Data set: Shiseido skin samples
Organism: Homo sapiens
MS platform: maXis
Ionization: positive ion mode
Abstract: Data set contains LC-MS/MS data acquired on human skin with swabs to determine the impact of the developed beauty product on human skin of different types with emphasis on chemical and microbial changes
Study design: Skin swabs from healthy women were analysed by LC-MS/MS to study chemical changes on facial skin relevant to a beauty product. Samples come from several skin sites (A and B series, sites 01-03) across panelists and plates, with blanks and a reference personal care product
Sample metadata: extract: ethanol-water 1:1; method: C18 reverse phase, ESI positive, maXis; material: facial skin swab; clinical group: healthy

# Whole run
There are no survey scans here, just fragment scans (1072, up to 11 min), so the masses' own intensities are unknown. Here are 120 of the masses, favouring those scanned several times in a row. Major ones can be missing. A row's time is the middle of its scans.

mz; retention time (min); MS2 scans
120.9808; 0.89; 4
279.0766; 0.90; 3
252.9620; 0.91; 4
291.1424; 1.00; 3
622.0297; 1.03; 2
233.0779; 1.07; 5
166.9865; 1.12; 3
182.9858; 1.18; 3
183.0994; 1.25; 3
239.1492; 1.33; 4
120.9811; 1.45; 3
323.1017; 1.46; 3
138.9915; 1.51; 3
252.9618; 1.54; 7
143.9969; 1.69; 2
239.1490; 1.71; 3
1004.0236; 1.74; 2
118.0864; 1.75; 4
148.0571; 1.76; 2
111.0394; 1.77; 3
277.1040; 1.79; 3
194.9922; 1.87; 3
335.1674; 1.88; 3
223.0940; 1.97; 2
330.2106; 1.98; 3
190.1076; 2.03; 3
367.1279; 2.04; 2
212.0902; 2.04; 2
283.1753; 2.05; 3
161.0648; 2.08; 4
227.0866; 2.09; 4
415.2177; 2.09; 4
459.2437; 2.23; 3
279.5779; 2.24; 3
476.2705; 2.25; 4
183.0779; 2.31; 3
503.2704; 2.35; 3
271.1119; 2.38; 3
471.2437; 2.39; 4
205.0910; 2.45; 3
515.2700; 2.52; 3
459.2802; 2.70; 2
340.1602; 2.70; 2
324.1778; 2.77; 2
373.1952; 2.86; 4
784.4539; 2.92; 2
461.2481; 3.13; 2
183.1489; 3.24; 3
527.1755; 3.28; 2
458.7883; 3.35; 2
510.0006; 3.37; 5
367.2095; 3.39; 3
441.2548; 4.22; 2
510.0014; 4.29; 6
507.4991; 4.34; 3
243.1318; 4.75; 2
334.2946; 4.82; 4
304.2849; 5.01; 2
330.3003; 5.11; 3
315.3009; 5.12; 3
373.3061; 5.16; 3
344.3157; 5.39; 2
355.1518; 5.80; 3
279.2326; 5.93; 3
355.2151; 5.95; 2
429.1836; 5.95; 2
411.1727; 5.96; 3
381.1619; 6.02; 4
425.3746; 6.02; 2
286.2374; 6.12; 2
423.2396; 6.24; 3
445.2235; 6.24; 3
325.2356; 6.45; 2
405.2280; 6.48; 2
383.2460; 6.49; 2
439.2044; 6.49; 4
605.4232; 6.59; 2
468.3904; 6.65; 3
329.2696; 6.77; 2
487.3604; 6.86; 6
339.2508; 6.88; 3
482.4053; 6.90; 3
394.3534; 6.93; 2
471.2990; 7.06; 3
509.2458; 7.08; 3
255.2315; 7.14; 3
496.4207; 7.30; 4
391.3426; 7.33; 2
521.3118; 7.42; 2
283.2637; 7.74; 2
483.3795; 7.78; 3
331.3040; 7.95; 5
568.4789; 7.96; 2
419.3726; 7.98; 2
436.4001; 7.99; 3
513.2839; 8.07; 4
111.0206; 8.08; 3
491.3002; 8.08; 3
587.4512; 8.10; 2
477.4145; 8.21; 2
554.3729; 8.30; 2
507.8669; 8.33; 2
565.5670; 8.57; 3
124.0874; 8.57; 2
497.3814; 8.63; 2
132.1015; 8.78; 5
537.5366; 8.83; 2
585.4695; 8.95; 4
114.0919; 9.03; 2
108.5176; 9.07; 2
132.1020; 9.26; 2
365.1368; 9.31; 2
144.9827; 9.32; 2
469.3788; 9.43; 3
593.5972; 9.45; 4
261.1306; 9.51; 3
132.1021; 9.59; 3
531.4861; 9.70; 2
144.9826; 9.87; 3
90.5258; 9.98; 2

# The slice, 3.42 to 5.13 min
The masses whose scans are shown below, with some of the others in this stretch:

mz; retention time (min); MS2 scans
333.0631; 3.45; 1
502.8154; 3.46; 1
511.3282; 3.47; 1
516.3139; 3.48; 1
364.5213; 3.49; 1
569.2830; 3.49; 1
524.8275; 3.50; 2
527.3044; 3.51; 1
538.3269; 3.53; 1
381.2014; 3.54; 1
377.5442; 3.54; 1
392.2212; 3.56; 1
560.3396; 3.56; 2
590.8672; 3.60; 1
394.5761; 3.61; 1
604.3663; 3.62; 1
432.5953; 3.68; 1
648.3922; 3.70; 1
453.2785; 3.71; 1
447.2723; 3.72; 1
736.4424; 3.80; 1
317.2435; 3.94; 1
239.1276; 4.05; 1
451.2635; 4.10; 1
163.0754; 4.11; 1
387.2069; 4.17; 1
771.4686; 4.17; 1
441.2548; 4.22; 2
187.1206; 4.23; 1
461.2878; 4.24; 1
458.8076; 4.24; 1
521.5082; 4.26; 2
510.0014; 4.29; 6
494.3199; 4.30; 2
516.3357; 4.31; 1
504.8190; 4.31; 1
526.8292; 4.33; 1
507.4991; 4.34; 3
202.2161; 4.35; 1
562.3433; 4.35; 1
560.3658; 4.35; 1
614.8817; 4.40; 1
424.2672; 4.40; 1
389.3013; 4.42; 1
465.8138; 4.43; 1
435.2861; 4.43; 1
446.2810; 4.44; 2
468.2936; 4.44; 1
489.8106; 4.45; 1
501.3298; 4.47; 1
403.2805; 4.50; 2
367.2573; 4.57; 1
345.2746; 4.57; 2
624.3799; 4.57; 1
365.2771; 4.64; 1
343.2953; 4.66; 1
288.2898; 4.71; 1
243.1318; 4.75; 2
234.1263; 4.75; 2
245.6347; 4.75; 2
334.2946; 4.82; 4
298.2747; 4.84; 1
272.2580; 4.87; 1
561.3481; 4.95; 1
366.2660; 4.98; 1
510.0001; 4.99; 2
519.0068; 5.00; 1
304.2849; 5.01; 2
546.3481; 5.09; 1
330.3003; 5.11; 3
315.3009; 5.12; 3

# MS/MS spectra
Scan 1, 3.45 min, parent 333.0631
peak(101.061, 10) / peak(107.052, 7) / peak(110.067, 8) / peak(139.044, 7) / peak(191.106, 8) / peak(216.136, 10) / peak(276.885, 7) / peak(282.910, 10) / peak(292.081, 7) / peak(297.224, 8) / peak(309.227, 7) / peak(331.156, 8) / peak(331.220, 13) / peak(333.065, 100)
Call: Ion formula C12H14N4NaO4S+; adduct and structure open. Another ion of the same compound would help confirm this.

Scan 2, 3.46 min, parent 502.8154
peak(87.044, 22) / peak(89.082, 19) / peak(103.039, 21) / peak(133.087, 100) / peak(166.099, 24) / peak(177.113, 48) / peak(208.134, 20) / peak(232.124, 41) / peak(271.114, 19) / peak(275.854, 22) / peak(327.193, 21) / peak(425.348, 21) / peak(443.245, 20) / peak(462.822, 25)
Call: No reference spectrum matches. No formula scored well. Fragments with one fitting formula: 103.039 C4H7O3+, 87.044 C4H7O2+.

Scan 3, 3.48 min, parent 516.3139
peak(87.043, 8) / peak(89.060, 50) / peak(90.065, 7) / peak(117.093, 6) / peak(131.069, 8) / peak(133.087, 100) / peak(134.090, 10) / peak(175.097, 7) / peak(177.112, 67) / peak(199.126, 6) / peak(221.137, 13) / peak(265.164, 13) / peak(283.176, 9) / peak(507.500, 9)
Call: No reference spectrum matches. No formula scored well. Fragments with one fitting formula: 117.093 C6H13O2+, 89.060 C4H9O2+, 87.043 C4H7O2+.

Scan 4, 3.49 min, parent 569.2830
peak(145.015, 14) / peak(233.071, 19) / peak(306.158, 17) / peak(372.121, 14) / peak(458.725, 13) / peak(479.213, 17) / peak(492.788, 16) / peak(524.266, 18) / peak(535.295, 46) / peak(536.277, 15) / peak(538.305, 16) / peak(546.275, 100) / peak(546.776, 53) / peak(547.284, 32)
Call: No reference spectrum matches. No formula scored well. Precursor loses H2S to 535.295, CH3NO to 524.266.

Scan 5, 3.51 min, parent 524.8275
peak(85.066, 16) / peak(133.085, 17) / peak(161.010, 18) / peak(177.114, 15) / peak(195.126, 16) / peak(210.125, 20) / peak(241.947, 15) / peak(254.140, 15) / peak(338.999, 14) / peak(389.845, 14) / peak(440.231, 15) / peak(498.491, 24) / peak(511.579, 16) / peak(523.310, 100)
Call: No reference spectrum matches. No formula scored well.

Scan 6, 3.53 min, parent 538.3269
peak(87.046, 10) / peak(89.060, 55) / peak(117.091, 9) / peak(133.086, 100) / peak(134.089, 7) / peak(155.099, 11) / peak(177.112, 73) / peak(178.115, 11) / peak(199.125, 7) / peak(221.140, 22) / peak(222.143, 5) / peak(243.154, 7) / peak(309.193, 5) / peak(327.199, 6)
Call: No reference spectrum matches. No formula scored well. Fragments with one fitting formula: 89.060 C4H9O2+, 87.046 C4H7O2+.

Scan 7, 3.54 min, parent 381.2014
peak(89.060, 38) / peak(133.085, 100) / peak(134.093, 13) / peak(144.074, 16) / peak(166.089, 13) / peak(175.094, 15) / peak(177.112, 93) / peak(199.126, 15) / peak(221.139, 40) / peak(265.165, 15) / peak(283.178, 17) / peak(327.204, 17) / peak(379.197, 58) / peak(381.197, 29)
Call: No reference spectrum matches. No formula scored well. Fragments with one fitting formula: 89.060 C4H9O2+.

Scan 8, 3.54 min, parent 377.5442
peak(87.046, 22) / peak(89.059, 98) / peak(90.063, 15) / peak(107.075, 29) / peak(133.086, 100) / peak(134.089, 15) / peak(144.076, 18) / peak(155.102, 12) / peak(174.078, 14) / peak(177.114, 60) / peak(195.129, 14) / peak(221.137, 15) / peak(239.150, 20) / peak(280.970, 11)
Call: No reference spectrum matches. No formula scored well. Fragments with one fitting formula: 89.059 C4H9O2+, 87.046 C4H7O2+.

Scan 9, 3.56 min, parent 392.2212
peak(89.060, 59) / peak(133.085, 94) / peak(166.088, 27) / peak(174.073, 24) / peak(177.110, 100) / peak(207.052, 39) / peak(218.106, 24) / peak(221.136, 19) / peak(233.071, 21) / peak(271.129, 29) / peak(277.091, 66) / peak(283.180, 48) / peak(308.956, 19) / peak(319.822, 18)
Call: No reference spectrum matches. No formula scored well. Fragments with one fitting formula: 89.060 C4H9O2+.

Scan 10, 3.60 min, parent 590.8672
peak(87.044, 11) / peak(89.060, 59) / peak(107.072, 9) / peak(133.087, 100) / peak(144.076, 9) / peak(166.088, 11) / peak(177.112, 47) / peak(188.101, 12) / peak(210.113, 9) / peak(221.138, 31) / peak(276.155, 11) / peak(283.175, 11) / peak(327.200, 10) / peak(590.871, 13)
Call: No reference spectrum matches. No formula scored well. Fragments with one fitting formula: 89.060 C4H9O2+, 87.044 C4H7O2+.

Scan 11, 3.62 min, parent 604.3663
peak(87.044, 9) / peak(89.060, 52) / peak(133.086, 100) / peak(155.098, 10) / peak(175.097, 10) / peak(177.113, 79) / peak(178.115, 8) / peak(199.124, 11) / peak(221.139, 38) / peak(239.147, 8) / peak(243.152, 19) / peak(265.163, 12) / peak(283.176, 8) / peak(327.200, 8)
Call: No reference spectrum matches. No formula scored well. Fragments with one fitting formula: 89.060 C4H9O2+, 87.044 C4H7O2+.

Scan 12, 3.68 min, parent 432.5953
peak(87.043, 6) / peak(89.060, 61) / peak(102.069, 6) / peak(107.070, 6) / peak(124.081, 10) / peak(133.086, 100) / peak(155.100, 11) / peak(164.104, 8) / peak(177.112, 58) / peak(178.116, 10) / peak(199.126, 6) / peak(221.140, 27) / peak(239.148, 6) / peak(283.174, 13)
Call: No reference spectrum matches. No formula scored well. Fragments with one fitting formula: 107.070 C4H11O3+, 89.060 C4H9O2+, 87.043 C4H7O2+.

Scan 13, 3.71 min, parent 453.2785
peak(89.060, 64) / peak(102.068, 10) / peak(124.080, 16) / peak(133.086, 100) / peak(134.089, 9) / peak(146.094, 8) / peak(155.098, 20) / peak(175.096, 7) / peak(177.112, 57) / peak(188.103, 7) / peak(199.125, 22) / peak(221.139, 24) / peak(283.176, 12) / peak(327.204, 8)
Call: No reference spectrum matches. No formula scored well. Fragments with one fitting formula: 89.060 C4H9O2+.

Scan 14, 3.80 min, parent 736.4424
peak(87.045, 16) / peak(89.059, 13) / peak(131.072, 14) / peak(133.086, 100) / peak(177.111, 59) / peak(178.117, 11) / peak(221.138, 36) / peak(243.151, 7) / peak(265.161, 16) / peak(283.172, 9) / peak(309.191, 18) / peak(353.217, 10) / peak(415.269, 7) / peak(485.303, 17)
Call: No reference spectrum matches. Ranked ion formulas (unconfirmed): C36H67NO12P+ 0.26. Fragments with one fitting formula: 89.059 C4H9O2+, 87.045 C4H7O2+.

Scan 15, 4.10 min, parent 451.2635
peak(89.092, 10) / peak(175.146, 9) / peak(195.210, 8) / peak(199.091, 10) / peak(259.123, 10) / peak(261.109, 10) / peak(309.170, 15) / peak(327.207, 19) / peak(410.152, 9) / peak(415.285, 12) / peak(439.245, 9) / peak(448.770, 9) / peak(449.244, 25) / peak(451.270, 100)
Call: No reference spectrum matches. No formula scored well. Precursor loses HCl to 415.285.

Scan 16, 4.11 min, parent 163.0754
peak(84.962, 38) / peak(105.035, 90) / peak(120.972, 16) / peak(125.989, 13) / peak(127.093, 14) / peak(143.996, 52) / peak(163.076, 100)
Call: Ion C10H11O2+, likely [M+H]+ of C10H10O2; structure open.

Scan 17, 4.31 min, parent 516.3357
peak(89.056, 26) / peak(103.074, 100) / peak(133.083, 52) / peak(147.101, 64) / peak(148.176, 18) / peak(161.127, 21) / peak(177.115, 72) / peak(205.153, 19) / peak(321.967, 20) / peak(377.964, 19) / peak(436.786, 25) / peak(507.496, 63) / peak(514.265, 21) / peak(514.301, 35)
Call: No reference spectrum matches. No formula scored well.

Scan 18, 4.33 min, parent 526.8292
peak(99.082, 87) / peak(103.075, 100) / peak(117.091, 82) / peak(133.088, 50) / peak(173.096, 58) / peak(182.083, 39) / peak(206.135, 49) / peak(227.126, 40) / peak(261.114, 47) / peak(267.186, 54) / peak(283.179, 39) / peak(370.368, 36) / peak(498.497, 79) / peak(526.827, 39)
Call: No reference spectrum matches. No formula scored well. Fragments with one fitting formula: 99.082 C6H11O+.

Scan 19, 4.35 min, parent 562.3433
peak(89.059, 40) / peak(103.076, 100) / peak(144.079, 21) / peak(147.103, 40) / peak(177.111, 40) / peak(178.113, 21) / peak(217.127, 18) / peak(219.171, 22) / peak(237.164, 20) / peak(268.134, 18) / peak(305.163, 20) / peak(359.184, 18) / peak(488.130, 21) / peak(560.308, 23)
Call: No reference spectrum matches. No formula scored well. Fragments with one fitting formula: 89.059 C4H9O2+.

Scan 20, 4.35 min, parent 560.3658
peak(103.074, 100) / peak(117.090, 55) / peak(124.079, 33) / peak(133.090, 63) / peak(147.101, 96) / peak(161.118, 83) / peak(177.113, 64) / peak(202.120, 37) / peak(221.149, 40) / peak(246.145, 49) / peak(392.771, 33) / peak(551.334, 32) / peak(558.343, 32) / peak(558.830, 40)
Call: Ion formula probably C25H54NO12+.
Fragment ions:
- 103.074 C5H11O2+
- 117.090 C6H13O2+
- 147.101 C7H15O3+
- 161.118 C8H17O3+
- 177.113 C8H17O4+
Chance of each structure for C25H53NO12 [M+H]+:
- 38% COCCOCCOCCOCCOCCOCCOCCOCCOCCOCCOCCOCCN
- 62% none of these

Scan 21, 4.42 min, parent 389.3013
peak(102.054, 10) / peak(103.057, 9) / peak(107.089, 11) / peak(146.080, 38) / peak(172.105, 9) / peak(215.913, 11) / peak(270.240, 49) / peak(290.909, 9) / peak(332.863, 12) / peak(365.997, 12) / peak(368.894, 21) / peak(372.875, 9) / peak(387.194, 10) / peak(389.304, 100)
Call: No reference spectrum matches. No formula scored well. Fragments with one fitting formula: 146.080 C6H12NO3+, 102.054 C4H8NO2+.

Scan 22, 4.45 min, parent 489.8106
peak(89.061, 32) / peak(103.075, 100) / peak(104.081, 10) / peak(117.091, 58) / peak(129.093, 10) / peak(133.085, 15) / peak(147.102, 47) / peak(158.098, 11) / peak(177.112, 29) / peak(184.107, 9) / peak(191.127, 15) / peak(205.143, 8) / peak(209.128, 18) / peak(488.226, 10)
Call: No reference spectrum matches. No formula scored well. Fragments with one fitting formula: 129.093 C7H13O2+, 89.061 C4H9O2+.

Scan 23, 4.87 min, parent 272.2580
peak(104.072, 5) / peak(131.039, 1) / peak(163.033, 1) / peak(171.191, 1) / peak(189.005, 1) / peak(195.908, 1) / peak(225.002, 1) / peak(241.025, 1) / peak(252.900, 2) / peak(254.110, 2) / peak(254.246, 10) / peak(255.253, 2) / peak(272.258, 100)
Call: Ion formula probably C16H34NO2+.
Fragment ions:
- 104.072 C4H10NO2+
- 254.246 C16H32NO+ (H2O lost)
- 272.258 C16H34NO2+ (precursor)
Chance of each structure for C16H33NO2 [M+H]+:
- 14% 3-dehydrohexadecasphinganine, CCCCCCCCCCCCCC(=O)C(N)CO
- 86% none of these

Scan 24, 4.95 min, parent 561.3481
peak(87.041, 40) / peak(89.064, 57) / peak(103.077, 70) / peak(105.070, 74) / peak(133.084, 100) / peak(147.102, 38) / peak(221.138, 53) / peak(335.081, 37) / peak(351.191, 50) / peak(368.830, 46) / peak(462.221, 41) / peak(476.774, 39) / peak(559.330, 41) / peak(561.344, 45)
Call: Ion formula probably C25H53O13+. Much of the strong signal is not assigned to this ion.

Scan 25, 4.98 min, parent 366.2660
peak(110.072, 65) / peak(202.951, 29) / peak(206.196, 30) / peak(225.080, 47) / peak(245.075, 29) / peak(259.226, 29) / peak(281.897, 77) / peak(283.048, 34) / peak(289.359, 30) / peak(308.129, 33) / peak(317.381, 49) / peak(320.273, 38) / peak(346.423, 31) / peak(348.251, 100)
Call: Ion formula probably C21H36NO4+. A better scan would help confirm this. Much of the strong signal is not assigned to this ion.

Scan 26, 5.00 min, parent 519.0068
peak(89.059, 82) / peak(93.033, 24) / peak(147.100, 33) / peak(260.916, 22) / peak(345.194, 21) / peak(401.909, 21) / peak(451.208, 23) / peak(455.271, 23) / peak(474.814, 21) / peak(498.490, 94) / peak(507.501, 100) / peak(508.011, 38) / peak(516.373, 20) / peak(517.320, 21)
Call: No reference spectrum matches. No formula scored well. Fragments with one fitting formula: 89.059 C4H9O2+.

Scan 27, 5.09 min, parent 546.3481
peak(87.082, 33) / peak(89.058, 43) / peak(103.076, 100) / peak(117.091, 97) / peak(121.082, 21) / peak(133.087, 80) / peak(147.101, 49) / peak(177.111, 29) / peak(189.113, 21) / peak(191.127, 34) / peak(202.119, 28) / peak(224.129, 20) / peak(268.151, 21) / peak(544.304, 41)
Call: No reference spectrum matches. No formula scored well. Fragments with one fitting formula: 89.058 C4H9O2+, 87.082 C5H11O+.

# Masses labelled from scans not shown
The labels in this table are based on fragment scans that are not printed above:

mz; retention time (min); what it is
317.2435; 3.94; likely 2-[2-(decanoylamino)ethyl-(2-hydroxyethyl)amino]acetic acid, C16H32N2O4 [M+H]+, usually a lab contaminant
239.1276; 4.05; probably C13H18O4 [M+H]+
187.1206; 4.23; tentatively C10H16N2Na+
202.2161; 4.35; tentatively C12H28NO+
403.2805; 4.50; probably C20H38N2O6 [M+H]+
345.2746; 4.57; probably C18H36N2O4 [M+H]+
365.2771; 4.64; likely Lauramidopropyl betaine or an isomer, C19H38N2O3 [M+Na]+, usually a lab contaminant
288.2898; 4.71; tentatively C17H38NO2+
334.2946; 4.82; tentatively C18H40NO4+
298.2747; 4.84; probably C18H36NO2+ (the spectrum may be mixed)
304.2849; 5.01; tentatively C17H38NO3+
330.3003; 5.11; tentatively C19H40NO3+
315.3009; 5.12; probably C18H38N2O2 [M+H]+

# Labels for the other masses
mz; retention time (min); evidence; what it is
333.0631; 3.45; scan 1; probably C12H14N4NaO4S+
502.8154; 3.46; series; likely an ethoxylated polymer, one of a series 44.026 Da apart in neutral mass
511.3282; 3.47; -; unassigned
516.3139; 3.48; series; likely an ethoxylated polymer, one of a series 44.026 Da apart in neutral mass
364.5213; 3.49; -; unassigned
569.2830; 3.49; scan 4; unassigned
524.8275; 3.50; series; likely an ethoxylated polymer, one of a series 44.026 Da apart in neutral mass
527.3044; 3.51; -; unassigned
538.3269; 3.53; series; likely an ethoxylated polymer, one of a series 44.026 Da apart in neutral mass
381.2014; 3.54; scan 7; unassigned
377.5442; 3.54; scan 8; unassigned
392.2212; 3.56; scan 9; unassigned
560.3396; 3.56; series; likely an ethoxylated polymer, one of a series 44.026 Da apart in neutral mass
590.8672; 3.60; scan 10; unassigned
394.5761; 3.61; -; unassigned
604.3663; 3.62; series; likely an ethoxylated polymer, one of a series 44.026 Da apart in neutral mass
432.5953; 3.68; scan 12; unassigned
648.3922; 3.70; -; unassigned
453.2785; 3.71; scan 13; unassigned
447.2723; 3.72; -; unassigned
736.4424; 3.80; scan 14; unassigned
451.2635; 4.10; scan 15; unassigned
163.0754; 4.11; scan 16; probably C10H10O2 [M+H]+
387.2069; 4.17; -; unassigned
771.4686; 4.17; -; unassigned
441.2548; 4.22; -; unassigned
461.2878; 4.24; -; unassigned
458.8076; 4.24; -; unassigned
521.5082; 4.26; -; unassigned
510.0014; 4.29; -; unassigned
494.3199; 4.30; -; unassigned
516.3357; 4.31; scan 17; unassigned
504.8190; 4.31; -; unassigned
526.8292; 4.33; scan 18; unassigned
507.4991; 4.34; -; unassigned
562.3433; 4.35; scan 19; unassigned
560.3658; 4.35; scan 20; tentatively C25H54NO12+
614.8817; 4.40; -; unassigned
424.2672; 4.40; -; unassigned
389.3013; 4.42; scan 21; unassigned
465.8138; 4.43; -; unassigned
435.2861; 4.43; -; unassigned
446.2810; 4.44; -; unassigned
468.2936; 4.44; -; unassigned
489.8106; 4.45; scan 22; unassigned
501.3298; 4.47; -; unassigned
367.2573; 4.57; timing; probably [M+Na]+ of the molecule that gives 345.2746 (C18H36N2O4)
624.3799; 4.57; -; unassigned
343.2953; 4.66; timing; probably [M+H]+ of the molecule that gives 365.2771 (likely Lauramidopropyl betaine or an isomer), usually a lab contaminant
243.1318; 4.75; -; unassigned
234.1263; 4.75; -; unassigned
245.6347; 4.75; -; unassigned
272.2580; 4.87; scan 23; tentatively C16H34NO2+
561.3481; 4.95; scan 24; tentatively C25H53O13+ (the spectrum may be mixed)
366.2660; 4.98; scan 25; tentatively C21H36NO4+ (the spectrum may be mixed)
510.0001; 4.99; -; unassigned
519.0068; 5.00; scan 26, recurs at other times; unassigned (perhaps background, or a peak's tail)
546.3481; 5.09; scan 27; unassigned

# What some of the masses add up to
- At 4.57 min, 2 masses probably come from one molecule, C18H36N2O4: 345.2746 [M+H]+ and 367.2573 [M+Na]+.
- At 4.64 min, 2 masses probably come from one molecule, likely Lauramidopropyl betaine or an isomer (C19H38N2O3), usually a lab contaminant: 365.2771 [M+Na]+ and 343.2953 [M+H]+.